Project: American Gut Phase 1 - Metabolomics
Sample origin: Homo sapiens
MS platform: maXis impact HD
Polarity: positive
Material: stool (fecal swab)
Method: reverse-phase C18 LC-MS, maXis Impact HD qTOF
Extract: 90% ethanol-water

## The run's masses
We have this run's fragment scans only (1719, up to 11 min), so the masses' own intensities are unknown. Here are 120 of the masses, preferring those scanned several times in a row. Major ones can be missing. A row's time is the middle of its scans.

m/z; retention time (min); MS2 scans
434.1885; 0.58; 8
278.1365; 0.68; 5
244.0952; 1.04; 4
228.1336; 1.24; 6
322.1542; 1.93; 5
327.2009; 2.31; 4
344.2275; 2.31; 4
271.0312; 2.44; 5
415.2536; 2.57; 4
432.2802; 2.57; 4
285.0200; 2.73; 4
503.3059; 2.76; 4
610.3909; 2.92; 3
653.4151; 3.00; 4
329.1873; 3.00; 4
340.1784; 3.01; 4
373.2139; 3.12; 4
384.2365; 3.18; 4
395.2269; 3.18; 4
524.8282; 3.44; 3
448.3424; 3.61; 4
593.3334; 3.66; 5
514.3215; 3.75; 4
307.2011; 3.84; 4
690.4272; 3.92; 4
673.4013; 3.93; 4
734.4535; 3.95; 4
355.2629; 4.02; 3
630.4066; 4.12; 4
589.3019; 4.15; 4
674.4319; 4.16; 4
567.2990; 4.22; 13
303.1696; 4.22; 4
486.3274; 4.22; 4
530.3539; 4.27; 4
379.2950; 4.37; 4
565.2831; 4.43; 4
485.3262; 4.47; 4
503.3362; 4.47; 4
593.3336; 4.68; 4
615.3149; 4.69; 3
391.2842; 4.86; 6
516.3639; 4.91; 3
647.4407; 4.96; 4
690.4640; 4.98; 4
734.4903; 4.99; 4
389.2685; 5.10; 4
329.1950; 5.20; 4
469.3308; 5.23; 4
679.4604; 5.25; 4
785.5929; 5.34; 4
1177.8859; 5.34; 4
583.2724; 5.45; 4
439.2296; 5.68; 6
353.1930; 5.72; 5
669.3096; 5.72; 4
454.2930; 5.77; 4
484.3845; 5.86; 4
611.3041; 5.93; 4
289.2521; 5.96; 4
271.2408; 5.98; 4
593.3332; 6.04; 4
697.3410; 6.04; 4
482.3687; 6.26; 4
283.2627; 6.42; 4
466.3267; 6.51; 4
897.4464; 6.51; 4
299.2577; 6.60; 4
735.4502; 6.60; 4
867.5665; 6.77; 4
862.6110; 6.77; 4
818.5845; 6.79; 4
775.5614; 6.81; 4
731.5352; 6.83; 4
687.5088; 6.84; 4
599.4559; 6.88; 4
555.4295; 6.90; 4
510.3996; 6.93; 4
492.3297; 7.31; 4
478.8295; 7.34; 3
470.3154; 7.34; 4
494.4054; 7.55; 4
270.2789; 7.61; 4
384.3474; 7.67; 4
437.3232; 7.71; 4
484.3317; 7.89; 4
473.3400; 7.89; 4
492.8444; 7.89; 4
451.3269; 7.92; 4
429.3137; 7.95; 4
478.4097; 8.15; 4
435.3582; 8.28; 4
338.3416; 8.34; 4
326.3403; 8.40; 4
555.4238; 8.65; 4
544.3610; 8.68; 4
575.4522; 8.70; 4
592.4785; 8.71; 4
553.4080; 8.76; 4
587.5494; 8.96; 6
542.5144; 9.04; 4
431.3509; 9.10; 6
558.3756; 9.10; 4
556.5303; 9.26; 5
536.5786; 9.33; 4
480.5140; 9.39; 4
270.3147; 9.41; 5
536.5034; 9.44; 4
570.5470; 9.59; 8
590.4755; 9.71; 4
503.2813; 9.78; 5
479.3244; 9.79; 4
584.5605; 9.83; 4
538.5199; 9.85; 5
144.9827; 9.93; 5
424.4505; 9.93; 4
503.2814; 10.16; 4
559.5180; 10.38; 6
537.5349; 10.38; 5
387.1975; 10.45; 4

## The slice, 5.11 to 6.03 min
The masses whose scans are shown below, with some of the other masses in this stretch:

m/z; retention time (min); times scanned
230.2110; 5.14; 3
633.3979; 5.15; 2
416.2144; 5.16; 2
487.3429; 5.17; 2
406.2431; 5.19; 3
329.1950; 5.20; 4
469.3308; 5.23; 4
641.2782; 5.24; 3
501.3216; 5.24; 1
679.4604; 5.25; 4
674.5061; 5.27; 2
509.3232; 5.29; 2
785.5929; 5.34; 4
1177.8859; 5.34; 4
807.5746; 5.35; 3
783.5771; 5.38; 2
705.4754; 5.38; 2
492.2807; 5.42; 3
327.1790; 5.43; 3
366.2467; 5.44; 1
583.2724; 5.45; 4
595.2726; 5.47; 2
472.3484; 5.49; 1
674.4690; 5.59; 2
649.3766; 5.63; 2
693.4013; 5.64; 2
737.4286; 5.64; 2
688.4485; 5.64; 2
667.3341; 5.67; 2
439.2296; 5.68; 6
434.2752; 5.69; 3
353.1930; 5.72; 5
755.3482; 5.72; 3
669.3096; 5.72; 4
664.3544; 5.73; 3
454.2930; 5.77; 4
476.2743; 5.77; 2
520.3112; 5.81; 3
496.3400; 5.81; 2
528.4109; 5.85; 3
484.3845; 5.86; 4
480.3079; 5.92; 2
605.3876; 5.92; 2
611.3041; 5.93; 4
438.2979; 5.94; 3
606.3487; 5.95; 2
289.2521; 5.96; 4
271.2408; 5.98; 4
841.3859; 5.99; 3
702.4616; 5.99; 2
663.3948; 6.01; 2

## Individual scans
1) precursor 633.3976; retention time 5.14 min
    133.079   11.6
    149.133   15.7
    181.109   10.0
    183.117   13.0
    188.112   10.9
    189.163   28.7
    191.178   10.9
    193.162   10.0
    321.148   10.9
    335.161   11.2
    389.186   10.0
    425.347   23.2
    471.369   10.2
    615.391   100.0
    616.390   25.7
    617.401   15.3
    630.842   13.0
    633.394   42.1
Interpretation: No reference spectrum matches. No formula scored well. By mass alone: 149.133 C11H17+.

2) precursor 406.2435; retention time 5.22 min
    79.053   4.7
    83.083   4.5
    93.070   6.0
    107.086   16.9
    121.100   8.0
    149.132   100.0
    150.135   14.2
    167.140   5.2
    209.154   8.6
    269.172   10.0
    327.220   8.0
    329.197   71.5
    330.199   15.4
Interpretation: C19H36NO8+; most likely C19H32O8 as [M+NH4]+. No structure assigned. (p = 0.97).
Peak formulas, by exact mass:
  329.197 C17H29O6+ (loss of C2H7NO2)
  209.154 C13H21O2+ (loss of C6H15NO6)
  149.132 C11H17+
  121.100 C9H13+
  107.086 C8H11+
  93.070 C7H9+

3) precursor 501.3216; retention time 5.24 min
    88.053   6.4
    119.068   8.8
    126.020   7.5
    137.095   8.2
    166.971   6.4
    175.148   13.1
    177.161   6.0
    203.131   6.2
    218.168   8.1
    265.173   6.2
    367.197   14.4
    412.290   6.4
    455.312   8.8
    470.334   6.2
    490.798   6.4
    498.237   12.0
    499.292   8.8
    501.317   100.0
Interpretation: Tentative composition C30H45O6+. This scan alone may not settle the call.

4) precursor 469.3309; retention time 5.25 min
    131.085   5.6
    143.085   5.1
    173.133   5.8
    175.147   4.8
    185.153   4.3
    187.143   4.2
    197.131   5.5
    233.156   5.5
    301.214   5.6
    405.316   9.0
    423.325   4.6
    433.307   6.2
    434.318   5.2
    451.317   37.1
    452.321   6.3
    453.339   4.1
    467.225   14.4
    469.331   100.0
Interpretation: Composition C30H45O4+; not identified further. (p = 0.95).
Peak formulas, by exact mass:
  469.331 precursor
  451.317 C30H43O3+ (loss of H2O)
  434.318 C30H42O2+•
  433.307 C30H41O2+ (loss of 2 H2O)
  423.325 C29H43O2+ (loss of CH2O2)
  405.316 C29H41O+ (loss of CH2O2 + H2O)
  301.214 C20H29O2+ (loss of C10H16O2)
  197.131 C15H17+
  185.153 C11H21O2+
  175.147 C13H19+
  173.133 C13H17+
  143.085 C11H11+
  131.085 C10H11+
Ranked candidates:
  Ganoderic acid dm, CC(=CCCC(C)C1CCC2(C)C3=C(CCC12C)C1(C)CCC(=O)C(C)(C)C1CC3=O)C(=O)O as [M+H]+ (0.19)
  Quillaic acid, CC1(C)CCC2(C(=O)O)C(O)CC3(C)C(=CCC4C5(C)CCC(O)C(C)(C=O)C5CCC43C)C2C1 as [M+H-H2O]+ (0.05)
  ganoderic acid TR 1, CC(=CCCC(C)C1CC(O)C2(C)C3=CCC4C(C)(C)C(=O)CCC4(C)C3=CCC12C)C(=O)O as [M+H]+ (0.04)
  something else (0.72)

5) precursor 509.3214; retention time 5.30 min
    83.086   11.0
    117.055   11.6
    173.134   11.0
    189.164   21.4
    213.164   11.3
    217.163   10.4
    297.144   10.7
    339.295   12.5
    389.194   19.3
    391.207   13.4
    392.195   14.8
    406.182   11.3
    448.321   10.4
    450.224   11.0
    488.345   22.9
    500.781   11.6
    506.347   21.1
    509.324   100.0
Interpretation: Tentative composition C30H46NaO5+. This ion alone may not settle the call.

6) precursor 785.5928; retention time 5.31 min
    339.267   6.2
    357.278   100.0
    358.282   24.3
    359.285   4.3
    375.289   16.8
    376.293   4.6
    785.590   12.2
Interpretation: Composition C48H81O8+; not identified further. (p = 1.00).
Peak formulas, by exact mass:
  785.590 precursor
  375.289 C24H39O3+
  357.278 C24H37O2+
  339.267 C24H35O+

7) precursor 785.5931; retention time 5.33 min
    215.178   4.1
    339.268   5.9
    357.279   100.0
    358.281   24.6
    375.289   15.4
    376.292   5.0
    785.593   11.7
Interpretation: Composition C48H81O8+; not identified further. (p = 1.00).
Peak formulas, by exact mass:
  785.593 precursor
  375.289 C24H39O3+
  357.279 C24H37O2+
  339.268 C24H35O+
  215.178 C16H23+

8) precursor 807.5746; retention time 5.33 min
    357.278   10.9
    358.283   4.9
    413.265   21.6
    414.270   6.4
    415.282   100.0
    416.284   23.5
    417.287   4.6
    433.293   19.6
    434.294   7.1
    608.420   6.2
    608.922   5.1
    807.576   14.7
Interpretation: Composition C48H80NaO8+; not identified further. (p = 1.00).
Peak formulas, by exact mass:
  807.576 precursor
  357.278 C24H37O2+

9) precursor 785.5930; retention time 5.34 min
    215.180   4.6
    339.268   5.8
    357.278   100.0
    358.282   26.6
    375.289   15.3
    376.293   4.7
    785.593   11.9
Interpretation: Composition C48H81O8+; not identified further. (p = 1.00). Class: Steroids and steroid derivatives.
Peak formulas, by exact mass:
  785.593 precursor
  375.289 C24H39O3+
  357.278 C24H37O2+
  339.268 C24H35O+
  215.180 C16H23+

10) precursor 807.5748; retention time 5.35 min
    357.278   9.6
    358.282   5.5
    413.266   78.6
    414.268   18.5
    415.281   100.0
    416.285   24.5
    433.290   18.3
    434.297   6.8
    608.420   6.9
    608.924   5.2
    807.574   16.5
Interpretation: Composition C48H80NaO8+; not identified further. (p = 0.96).
Peak formulas, by exact mass:
  807.574 precursor
  415.281 C24H40NaO4+
  357.278 C24H37O2+

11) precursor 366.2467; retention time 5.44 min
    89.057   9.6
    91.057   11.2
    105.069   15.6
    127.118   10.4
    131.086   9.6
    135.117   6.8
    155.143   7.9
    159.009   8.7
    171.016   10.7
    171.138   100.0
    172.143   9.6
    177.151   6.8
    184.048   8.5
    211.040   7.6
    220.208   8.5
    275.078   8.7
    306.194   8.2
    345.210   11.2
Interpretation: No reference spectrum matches. Ranked ion formulas (unconfirmed): C21H36NO2S+, score 0.18; C17H36NO7+, score 0.10. By mass alone: 171.138 C10H19O2+, 155.143 C10H19O+, 135.117 C10H15+, 131.086 C10H11+, 105.069 C8H9+.

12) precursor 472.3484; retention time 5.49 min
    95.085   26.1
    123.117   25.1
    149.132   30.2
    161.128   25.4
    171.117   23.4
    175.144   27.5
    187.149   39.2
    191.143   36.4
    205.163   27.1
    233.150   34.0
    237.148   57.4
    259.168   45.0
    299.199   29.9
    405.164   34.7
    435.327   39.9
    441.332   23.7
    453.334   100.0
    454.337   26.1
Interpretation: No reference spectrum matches. No formula scored well. By mass alone: 171.117 C13H15+, 149.132 C11H17+, 123.117 C9H15+, 95.085 C7H11+.

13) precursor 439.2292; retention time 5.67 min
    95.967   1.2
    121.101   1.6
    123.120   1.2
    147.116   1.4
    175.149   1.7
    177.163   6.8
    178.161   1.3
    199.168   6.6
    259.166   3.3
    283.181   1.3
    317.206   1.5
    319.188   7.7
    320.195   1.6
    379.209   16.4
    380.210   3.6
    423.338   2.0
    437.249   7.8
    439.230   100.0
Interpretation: C21H36NaO8+; most likely C21H36O8 as [M+Na]+. No structure assigned. (p = 0.93).
Peak formulas, by exact mass:
  439.230 precursor
  379.209 C19H32NaO6+ (loss of C2H4O2)
  259.166 C15H24NaO2+ (loss of C6H12O6)
  199.168 C12H23O2+
  177.163 C13H21+
  175.149 C13H19+
  147.116 C11H15+
  121.101 C9H13+

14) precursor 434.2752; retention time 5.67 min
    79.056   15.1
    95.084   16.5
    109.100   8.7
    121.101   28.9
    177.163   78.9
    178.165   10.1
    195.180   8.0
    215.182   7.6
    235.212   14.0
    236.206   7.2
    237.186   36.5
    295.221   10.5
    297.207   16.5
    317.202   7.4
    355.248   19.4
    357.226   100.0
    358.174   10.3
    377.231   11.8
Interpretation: Appears at about the same time as scan 13, and the two masses fit one molecule, C21H36O8, as [M+Na]+ there and [M+NH4]+ here. So this ion is probably C21H40NO8+.
Peak formulas, by exact mass:
  357.226 C19H33O6+ (loss of C2H7NO2)
  355.248 C20H35O5+ (loss of CH5NO3)
  297.207 C17H29O4+ (loss of C4H11NO4)
  237.186 C15H25O2+ (loss of C6H15NO6)
  177.163 C13H21+
  121.101 C9H13+
  109.100 C8H13+
Ranked candidates for C21H36O8 [M+NH4]+:
  [7-acetyloxy-4,4-bis(3-acetyloxypropyl)heptyl] acetate, CC(=O)OCCCC(CCCOC(C)=O)(CCCOC(C)=O)CCCOC(C)=O (0.07)
  [(2S,3S,4R)-2,3,4-triacetyloxytridecyl] acetate, CCCCCCCCCC(OC(C)=O)C(OC(C)=O)C(COC(C)=O)OC(C)=O (0.05)
  something else (0.88)

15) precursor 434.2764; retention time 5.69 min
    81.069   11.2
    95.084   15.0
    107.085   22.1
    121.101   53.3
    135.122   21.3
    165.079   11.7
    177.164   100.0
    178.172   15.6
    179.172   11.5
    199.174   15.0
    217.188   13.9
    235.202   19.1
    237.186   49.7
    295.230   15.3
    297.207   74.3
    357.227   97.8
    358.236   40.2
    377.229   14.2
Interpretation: Appears at about the same time as scan 13, and the two masses fit one molecule, C21H36O8, as [M+Na]+ there and [M+NH4]+ here. That would make the ion C21H40NO8+.
Peak formulas, by exact mass:
  357.227 C19H33O6+ (loss of C2H7NO2)
  297.207 C17H29O4+ (loss of C4H11NO4)
  237.186 C15H25O2+ (loss of C6H15NO6)
  177.164 C13H21+
  121.101 C9H13+
  107.085 C8H11+
  81.069 C6H9+
Ranked candidates for C21H36O8 [M+NH4]+:
  [7-acetyloxy-4,4-bis(3-acetyloxypropyl)heptyl] acetate, CC(=O)OCCCC(CCCOC(C)=O)(CCCOC(C)=O)CCCOC(C)=O (0.07)
  [(2S,3S,4R)-2,3,4-triacetyloxytridecyl] acetate, CCCCCCCCCC(OC(C)=O)C(OC(C)=O)C(COC(C)=O)OC(C)=O (0.05)
  something else (0.88)

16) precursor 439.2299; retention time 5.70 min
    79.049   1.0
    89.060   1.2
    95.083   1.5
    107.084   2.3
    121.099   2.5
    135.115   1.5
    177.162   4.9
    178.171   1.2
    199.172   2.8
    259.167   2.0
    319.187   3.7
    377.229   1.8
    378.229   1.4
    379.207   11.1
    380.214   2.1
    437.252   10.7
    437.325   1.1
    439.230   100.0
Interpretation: C21H36NaO8+; most likely C21H36O8 as [M+Na]+. No structure assigned. (p = 0.95).
Peak formulas, by exact mass:
  439.230 precursor
  379.207 C19H32NaO6+ (loss of C2H4O2)
  377.229 C20H34NaO5+ (loss of CH2O3)
  319.187 C17H28NaO4+ (loss of C4H8O4)
  259.167 C15H24NaO2+ (loss of C6H12O6)
  177.162 C13H21+
  89.060 C4H9O2+

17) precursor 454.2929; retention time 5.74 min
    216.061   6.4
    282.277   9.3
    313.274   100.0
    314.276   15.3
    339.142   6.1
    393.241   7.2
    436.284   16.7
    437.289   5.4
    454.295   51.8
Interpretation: Fragments are those of a lysophosphatidylethanolamine. Mass fits LPE 16:0, C21H44NO7P, as [M+H]+.
Peak formulas, by exact mass:
  454.295 precursor
  436.284 C21H43NO6P+ (loss of H2O)
  393.241 C19H38O6P+ (loss of C2H7NO)
  313.274 C19H37O3+ (loss of C2H8NO4P)
  282.277 C18H36NO+ (loss of C3H9O6P)
  216.061 C5H15NO6P+

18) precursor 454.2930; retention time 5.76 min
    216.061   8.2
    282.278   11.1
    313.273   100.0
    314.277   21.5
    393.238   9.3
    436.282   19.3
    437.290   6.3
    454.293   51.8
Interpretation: lysophosphatidylethanolamine; LPE 16:0; C21H44NO7P; [M+H]+.
Peak formulas, by exact mass:
  454.293 precursor
  436.282 C21H43NO6P+ (loss of H2O)
  393.238 C19H38O6P+ (loss of C2H7NO)
  313.273 C19H37O3+ (loss of C2H8NO4P)
  282.278 C18H36NO+ (loss of C3H9O6P)

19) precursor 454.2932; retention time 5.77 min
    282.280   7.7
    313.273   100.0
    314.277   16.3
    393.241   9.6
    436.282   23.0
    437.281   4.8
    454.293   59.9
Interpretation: LPE 16:0, C21H44NO7P, [M+H]+; lysophosphatidylethanolamine by its class-specific fragments. The spectrum gives chain length, not branching or attachment site.
Peak formulas, by exact mass:
  454.293 precursor
  436.282 C21H43NO6P+ (loss of H2O)
  393.241 C19H38O6P+ (loss of C2H7NO)
  313.273 C19H37O3+ (loss of C2H8NO4P)
  282.280 C18H36NO+ (loss of C3H9O6P)

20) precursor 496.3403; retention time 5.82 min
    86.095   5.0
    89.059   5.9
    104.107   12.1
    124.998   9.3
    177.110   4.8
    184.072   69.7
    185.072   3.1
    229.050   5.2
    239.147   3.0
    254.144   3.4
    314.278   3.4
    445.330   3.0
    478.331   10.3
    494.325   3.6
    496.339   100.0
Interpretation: Lipid: LPC 16:0 (C24H50NO7P, [M+H]+).
Peak formulas, by exact mass:
  496.339 precursor
  184.072 C5H15NO4P+
  104.107 C5H14NO+

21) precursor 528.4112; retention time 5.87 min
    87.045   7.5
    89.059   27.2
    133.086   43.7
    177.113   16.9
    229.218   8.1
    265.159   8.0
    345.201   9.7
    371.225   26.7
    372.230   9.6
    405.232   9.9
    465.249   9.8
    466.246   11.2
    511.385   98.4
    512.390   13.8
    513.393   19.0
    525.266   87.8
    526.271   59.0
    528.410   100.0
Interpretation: C26H58NO9+; most likely C26H54O9 as [M+NH4]+. No structure assigned. (p = 0.98).
Peak formulas, by exact mass:
  528.410 precursor
  511.385 C26H55O9+ (loss of NH3)
  371.225 C16H35O9+ (loss of C10H23N)
  177.113 C8H17O4+
  133.086 C6H13O3+
  89.059 C4H9O2+
Ranked candidates for C26H54O9 [M+NH4]+:
  CCCCCCCCCCOCCOCCOCCOCCOCCOCCOCCOCCO (0.45)
  CC(C)CCCCCCCOCCOCCOCCOCCOCCOCCOCCOCCO (0.05)
  CCCCCC(CCC)COCCOCCOCCOCCOCCOCCOCCOCCO (0.04)
  something else (0.46)

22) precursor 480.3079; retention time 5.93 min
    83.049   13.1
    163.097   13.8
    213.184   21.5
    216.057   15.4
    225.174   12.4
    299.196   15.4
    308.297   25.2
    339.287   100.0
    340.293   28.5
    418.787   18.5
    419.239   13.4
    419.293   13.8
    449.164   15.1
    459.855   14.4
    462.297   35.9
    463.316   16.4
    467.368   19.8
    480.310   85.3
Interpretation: lysophosphatidylethanolamine; LPE 18:1; C23H46NO7P; [M+H]+.
Peak formulas, by exact mass:
  480.310 precursor
  462.297 C23H45NO6P+ (loss of H2O)
  419.293 C22H44O5P+ (loss of CH3NO2)
  339.287 C21H39O3+ (loss of C2H8NO4P)
  299.196 C13H32O5P+ (loss of C10H15NO2)
  213.184 C13H25O2+
  83.049 C5H7O+

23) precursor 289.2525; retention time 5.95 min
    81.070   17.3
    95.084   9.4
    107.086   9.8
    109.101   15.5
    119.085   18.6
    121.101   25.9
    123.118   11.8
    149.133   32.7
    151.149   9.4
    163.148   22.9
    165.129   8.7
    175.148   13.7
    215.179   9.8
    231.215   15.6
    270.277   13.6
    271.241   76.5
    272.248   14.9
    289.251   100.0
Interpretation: Composition C20H33O+; not identified further. (p = 1.00).
Peak formulas, by exact mass:
  289.251 precursor
  272.248 C20H32+•
  271.241 C20H31+ (loss of H2O)
  215.179 C16H23+ (loss of C4H10O)
  175.148 C13H19+ (loss of C7H14O)
  163.148 C12H19+ (loss of C8H14O)
  121.101 C9H13+ (loss of C11H20O)
  119.085 C9H11+ (loss of C11H22O)
  109.101 C8H13+ (loss of C12H20O)
  107.086 C8H11+ (loss of C12H22O)
  81.070 C6H9+

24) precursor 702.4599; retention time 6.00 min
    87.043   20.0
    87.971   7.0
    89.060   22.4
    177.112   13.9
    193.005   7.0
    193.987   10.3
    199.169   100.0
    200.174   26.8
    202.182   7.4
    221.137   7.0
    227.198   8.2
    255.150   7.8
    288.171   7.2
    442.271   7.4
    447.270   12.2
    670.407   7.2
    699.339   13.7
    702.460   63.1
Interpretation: Tentative composition C33H68NO14+. This scan alone may not settle the call. (p = 0.77).
Peak formulas, by exact mass:
  702.460 precursor
  221.137 C10H21O5+
  199.169 C12H23O2+
  177.112 C8H17O4+
  89.060 C4H9O2+

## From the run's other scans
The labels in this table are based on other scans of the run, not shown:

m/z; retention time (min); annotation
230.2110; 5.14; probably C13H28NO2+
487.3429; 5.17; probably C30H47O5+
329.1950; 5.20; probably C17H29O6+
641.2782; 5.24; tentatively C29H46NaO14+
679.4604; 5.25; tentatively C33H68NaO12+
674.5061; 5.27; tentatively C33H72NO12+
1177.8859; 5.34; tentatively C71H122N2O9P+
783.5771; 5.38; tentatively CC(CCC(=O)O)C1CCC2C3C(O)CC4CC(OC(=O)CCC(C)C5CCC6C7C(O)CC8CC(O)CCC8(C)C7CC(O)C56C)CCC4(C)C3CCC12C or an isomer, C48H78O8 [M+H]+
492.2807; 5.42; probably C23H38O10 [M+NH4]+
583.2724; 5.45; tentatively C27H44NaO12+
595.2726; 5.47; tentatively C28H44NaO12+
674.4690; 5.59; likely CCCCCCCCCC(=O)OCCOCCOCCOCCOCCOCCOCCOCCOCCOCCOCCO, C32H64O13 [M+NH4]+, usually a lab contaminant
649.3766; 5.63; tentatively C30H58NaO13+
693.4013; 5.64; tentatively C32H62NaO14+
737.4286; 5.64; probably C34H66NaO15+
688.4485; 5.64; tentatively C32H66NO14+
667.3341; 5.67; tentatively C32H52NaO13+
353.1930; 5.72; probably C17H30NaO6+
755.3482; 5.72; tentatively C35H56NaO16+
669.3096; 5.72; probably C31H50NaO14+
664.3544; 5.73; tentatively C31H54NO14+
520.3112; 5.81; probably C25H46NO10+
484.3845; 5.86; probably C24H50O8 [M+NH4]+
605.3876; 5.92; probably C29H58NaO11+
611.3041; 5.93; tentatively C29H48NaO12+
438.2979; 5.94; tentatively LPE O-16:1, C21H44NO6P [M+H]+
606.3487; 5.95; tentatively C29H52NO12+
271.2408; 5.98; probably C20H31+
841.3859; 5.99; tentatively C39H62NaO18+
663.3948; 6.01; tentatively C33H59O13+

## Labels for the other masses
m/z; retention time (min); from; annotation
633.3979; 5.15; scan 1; no label
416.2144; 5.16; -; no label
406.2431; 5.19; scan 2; probably C19H32O8 [M+NH4]+
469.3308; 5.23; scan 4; C30H45O4+
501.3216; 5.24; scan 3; tentatively C30H45O6+
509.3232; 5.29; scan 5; tentatively C30H46NaO5+
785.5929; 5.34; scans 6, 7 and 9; C48H81O8+
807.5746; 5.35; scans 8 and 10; C48H80NaO8+
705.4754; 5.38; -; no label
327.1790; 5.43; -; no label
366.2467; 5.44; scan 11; no label
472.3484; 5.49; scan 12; no label
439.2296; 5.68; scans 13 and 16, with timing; probably [M+Na]+ of the molecule that gives 434.2752 (C21H36O8)
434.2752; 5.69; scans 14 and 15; probably C21H36O8 [M+NH4]+
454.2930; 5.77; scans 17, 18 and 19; LPE 16:0, C21H44NO7P [M+H]+
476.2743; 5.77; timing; probably [M+Na]+ of the molecule that gives 454.2930 (LPE 16:0)
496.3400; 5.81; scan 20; LPC 16:0, C24H50NO7P [M+H]+
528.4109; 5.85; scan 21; probably C26H54O9 [M+NH4]+
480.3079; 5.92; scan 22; LPE 18:1, C23H46NO7P [M+H]+
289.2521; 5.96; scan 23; C20H33O+
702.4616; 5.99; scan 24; tentatively C33H68NO14+

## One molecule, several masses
- At 5.69 min, 2 masses probably come from one molecule, C21H36O8: 434.2752 [M+NH4]+ and 439.2296 [M+Na]+.
- At 5.77 min, 2 masses probably come from one molecule, LPE 16:0 (C21H44NO7P): 454.2930 [M+H]+ and 476.2743 [M+Na]+.